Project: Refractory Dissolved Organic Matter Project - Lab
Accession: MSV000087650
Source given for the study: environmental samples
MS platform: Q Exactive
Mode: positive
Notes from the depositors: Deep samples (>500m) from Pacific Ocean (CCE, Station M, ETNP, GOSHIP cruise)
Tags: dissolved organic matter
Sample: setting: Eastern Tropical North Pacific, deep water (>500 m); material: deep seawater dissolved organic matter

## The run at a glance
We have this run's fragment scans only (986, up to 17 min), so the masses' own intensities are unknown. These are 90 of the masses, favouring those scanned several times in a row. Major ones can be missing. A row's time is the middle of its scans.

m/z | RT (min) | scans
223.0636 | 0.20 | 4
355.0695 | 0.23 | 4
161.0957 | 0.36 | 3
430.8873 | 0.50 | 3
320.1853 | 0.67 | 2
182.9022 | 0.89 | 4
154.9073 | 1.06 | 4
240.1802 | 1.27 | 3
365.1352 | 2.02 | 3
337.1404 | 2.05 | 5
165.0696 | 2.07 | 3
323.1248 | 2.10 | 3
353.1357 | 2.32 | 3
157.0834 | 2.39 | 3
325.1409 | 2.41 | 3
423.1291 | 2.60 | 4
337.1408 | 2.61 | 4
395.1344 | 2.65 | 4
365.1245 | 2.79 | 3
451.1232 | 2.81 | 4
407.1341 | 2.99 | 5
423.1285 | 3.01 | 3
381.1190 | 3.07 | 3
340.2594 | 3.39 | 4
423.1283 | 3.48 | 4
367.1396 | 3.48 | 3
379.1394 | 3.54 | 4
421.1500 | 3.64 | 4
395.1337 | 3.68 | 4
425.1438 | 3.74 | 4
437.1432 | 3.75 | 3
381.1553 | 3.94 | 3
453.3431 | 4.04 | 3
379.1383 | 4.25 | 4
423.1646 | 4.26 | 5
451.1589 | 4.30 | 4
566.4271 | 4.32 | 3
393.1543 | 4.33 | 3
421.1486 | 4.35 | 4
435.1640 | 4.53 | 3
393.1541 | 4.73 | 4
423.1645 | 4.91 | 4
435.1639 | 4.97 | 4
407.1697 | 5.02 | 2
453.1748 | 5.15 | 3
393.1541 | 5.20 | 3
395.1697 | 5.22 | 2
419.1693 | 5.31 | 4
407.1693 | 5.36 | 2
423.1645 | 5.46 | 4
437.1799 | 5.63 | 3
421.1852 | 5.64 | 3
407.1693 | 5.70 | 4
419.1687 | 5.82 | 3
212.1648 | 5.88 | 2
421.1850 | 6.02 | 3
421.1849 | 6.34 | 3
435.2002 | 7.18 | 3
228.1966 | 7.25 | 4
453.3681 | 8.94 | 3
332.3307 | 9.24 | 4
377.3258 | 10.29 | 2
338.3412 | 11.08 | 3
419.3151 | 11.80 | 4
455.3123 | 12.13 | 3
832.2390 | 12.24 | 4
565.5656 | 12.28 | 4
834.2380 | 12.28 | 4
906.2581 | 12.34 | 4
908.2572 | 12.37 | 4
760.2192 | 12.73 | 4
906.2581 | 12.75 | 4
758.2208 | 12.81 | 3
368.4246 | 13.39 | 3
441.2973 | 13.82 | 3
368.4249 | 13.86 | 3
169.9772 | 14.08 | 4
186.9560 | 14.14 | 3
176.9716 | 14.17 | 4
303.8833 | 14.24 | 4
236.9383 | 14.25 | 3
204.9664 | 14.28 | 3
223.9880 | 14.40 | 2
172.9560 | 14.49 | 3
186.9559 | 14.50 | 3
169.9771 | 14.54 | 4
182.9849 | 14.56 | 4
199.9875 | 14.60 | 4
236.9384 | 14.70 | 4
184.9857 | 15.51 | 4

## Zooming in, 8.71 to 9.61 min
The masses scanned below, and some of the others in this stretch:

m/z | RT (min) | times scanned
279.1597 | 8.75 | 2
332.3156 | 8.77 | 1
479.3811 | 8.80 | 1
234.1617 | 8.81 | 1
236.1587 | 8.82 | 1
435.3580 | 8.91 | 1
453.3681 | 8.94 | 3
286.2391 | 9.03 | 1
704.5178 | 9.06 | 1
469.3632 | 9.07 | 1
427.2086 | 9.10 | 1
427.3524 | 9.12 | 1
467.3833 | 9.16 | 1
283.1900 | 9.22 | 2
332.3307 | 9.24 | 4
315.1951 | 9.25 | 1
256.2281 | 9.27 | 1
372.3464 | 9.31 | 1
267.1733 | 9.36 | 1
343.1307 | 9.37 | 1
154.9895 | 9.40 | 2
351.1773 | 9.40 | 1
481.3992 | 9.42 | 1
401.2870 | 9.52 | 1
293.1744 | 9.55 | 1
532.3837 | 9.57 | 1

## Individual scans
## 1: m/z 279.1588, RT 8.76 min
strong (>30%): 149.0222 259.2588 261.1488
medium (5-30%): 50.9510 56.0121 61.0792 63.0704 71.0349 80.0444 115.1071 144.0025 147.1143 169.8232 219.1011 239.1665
Ion C16H23O4+, likely [M+H]+ of C16H22O4; structure open.

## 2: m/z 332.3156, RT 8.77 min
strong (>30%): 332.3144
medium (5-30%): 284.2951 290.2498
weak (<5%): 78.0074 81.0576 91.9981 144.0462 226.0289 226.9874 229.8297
Tentative composition C19H42NO3+. A better scan would help confirm this.

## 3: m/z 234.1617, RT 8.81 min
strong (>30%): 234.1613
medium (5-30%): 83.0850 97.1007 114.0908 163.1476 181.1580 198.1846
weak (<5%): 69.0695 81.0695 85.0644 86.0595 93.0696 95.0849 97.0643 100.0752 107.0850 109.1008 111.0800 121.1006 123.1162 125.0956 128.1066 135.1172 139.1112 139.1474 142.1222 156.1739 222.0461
Tentative composition C12H25ClNO+. (p = 0.79).
Assigned peaks: 69.0695 C5H9+; 81.0695 C6H9+; 83.0850 C6H11+; 85.0644 C5H9O+; 86.0595 C4H8NO+; 93.0696 C7H9+; 95.0849 C7H11+; 97.0643 C6H9O+; 97.1007 C7H13+; 100.0752 C5H10NO+; 107.0850 C8H11+; 109.1008 C8H13+; 111.0800 C7H11O+; 114.0908 C6H12NO+; 121.1006 C9H13+; 123.1162 C9H15+; 125.0956 C8H13O+; 128.1066 C7H14NO+; 139.1474 C10H19+ (C2H6ClNO lost); 142.1222 C8H16NO+ (C4H9Cl lost); 156.1739 C10H22N+ (C2H3ClO lost); 198.1846 C12H24NO+ (HCl lost); 234.1613 C12H25ClNO+ precursor

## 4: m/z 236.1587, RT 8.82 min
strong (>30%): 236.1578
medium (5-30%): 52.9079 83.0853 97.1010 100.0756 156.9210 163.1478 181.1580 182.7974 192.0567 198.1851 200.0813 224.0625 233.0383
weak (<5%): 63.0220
Tentative composition C12H25ClNO+. What was isolated is the M+2 isotope of that ion.

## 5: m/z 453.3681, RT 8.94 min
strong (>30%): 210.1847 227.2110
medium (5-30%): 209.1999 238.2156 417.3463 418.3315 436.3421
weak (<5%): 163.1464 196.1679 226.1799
Tentative composition C26H49N2O4+. (p = 0.85).
Assigned peaks: 209.1999 C13H25N2+; 210.1847 C13H24NO+; 226.1799 C13H24NO2+; 227.2110 C13H27N2O+; 238.2156 C15H28NO+; 417.3463 C26H45N2O2+ (2 H2O lost); 418.3315 C26H44NO3+ (H2O + NH3 lost); 436.3421 C26H46NO4+ (NH3 lost)

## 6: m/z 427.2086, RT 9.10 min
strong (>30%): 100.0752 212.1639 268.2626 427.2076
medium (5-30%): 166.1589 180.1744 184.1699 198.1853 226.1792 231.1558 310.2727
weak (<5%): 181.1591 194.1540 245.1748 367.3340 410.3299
Fragments with one fitting formula: 166.1589 C11H20N+, 100.0752 C5H10NO+. No confident formula. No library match.

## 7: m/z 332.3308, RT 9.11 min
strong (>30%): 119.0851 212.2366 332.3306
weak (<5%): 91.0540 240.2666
[M]+ of C23H42N; probably dodecyl-[(4-ethylphenyl)methyl]-dimethylazanium, CCCCCCCCCCCC[N+](C)(C)Cc1ccc(CC)cc1 or a near isomer. (p = 0.71). Class: Benzene and substituted derivatives.
Assigned peaks: 119.0851 C9H11+; 212.2366 C14H30N+; 332.3306 C23H42N+ precursor

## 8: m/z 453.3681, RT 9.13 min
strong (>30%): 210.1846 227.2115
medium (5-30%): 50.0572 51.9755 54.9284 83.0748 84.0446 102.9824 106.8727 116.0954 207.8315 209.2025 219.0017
Ranked ion formulas (unconfirmed): C26H49N2O4+ 0.56. The first would be C26H48N2O4 as [M+H]+. Assuming C26H49N2O4+: assigned ions: 227.2115 C13H27N2O+, 210.1846 C13H24NO+, 84.0446 C4H6NO+. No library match.

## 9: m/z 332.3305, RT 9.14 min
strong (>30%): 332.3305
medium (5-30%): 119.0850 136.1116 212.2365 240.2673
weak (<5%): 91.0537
Composition C23H42N+; not identified further. (p = 1.00). Class: Benzene and substituted derivatives.
Assigned peaks: 91.0537 C7H7+; 119.0850 C9H11+; 136.1116 C9H14N+; 212.2365 C14H30N+; 240.2673 C16H34N+ (C7H8 lost); 332.3305 C23H42N+ precursor

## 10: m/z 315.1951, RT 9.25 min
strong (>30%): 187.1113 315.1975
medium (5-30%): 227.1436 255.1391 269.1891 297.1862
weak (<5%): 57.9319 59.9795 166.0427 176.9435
Neutral losses: CH2O2 to 269.1891. Ranked ion formulas (unconfirmed): C20H27O3+ 0.94. Assuming C20H27O3+: fragments: 269.1891 C19H25O+, 187.1113 C13H15O+. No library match.

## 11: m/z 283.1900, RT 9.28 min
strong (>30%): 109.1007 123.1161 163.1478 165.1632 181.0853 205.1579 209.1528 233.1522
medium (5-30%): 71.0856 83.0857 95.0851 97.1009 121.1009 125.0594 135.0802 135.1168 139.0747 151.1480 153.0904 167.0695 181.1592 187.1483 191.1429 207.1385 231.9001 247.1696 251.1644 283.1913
Ion C16H27O4+, likely [M+H]+ of C16H26O4; structure open. (p = 0.85).
Assigned peaks: 71.0856 C5H11+; 83.0857 C6H11+; 95.0851 C7H11+; 97.1009 C7H13+; 109.1007 C8H13+; 121.1009 C9H13+; 123.1161 C9H15+; 125.0594 C7H9O2+; 135.0802 C9H11O+; 135.1168 C10H15+; 139.0747 C8H11O2+; 151.1480 C11H19+; 153.0904 C9H13O2+; 163.1478 C12H19+; 165.1632 C12H21+; 167.0695 C9H11O3+; 181.0853 C10H13O3+; 187.1483 C14H19+; 191.1429 C13H19O+ (C3H8O3 lost); 205.1579 C14H21O+ (C2H6O3 lost); 209.1528 C13H21O2+ (C3H6O2 lost); 233.1522 C15H21O2+; 283.1913 C16H27O4+ precursor

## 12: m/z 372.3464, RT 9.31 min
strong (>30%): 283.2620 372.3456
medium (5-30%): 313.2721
Tentative composition C22H46NO3+. (p = 0.82).
Assigned peaks: 283.2620 C18H35O2+ (C4H11NO lost); 313.2721 C19H37O3+ (C3H9N lost); 372.3456 C22H46NO3+ precursor

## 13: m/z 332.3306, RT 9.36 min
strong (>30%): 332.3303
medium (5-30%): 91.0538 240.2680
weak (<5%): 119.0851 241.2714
[M]+ of C23H42N: Benzyl-dimethyl-tetradecylammonium, CCCCCCCCCCCCCC[N+](C)(C)Cc1ccccc1, or an isomer much like it. (p = 0.97). Class: Benzene and substituted derivatives.
Assigned peaks: 91.0538 C7H7+; 119.0851 C9H11+; 240.2680 C16H34N+ (C7H8 lost); 332.3303 C23H42N+ precursor

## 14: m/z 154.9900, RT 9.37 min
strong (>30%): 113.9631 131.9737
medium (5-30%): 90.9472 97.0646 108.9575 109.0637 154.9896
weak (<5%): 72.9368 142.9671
Likely inorganic or metal-containing ion. (p = 0.80)

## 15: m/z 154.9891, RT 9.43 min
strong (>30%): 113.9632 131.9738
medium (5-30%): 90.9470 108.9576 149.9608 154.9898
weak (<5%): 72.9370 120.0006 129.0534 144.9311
Likely inorganic or metal-containing ion. (p = 0.80)

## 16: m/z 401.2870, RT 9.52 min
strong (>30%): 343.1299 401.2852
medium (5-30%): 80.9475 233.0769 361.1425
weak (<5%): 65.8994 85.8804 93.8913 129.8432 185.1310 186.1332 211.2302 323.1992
Tentative composition C20H42NaO6+. This ion alone may not settle the call.

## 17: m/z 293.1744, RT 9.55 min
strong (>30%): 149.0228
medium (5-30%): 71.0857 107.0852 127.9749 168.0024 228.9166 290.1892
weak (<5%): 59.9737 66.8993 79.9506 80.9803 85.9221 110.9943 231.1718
Tentative composition C17H25O4+. (p = 0.73).
Assigned peaks: 71.0857 C5H11+; 107.0852 C8H11+; 149.0228 C8H5O3+
Structure candidates for C17H24O4 [M+H]+, most likely first: monoisononyl phthalate, CC(C)CCCCCCOC(=O)c1ccccc1C(=O)O (0.17); 2-(6-methyloctoxycarbonyl)benzoic acid, CCC(C)CCCCCOC(=O)c1ccccc1C(=O)O (0.06); 2-nonoxycarbonylbenzoic acid, CCCCCCCCCOC(=O)c1ccccc1C(=O)O (0.05); 2-(4-methyloctoxycarbonyl)benzoic acid, CCCCC(C)CCCOC(=O)c1ccccc1C(=O)O (0.03); none of these (0.69)

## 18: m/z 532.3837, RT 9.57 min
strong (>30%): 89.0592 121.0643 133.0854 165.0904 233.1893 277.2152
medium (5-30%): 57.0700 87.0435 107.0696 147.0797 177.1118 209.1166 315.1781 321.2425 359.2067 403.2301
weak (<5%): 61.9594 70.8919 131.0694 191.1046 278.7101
[M+NH4]+ of C28H50O8, probably CC(C)(C)CC(C)(C)c1ccc(OCCOCCOCCOCCOCCOCCOCCO)cc1. (p = 0.73). Class: Benzene and substituted derivatives.
Assigned peaks: 57.0700 C4H9+ from *C(C)(C)C; 87.0435 C4H7O2+; 107.0696 C4H11O3+ from *OCCOCCO; 121.0643 C8H9O+; 131.0694 C6H11O3+; 147.0797 C10H11O+; 165.0904 C10H13O2+; 209.1166 C12H17O3+; 233.1893 C16H25O+ from *CCOc1ccc(C(C)(C)CC(C)(C)C)cc1; 277.2152 C18H29O2+ from *CCOCCOc1ccc(C(C)(C)CC(C)(C)C)cc1; 315.1781 C16H27O6+; 403.2301 C20H35O8+ from *c1ccc(OCCOCCOCCOCCOCCOCCOCCO)cc1
Structure candidates for C28H50O8 [M+NH4]+, most likely first: CC(C)(C)CC(C)(C)c1ccc(OCCOCCOCCOCCOCCOCCOCCO)cc1 (0.73); none of these (0.27)

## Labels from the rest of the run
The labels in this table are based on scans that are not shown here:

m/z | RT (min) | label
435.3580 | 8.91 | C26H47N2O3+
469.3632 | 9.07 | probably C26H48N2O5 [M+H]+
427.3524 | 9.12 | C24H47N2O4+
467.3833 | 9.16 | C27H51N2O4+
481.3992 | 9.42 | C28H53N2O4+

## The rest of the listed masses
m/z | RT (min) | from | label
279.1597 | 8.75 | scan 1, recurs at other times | probably C16H22O4 [M+H]+ (perhaps background, or a peak's tail)
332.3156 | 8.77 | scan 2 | tentatively C19H42NO3+
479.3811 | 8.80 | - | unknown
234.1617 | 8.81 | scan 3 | tentatively C12H25ClNO+
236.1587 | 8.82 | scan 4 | perhaps an isotope peak of C12H25ClNO+
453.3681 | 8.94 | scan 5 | tentatively C26H49N2O4+
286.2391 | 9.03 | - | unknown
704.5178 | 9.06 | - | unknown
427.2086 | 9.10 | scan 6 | unknown
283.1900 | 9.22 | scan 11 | probably C16H26O4 [M+H]+
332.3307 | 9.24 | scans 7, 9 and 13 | likely dodecyl-[(4-ethylphenyl)methyl]-dimethylazanium or an isomer, C23H42N [M]+, usually a lab contaminant
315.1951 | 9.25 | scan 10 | unknown
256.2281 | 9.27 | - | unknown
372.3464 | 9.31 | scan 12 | tentatively C22H46NO3+
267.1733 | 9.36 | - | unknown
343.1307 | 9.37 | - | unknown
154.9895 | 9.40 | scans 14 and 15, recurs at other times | probably an inorganic or metal-containing ion (perhaps background, or a peak's tail)
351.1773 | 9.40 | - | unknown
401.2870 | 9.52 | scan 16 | tentatively C20H42NaO6+
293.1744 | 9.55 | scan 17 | tentatively C17H25O4+
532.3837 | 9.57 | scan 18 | likely CC(C)(C)CC(C)(C)c1ccc(OCCOCCOCCOCCOCCOCCOCCO)cc1, C28H50O8 [M+NH4]+, usually a lab contaminant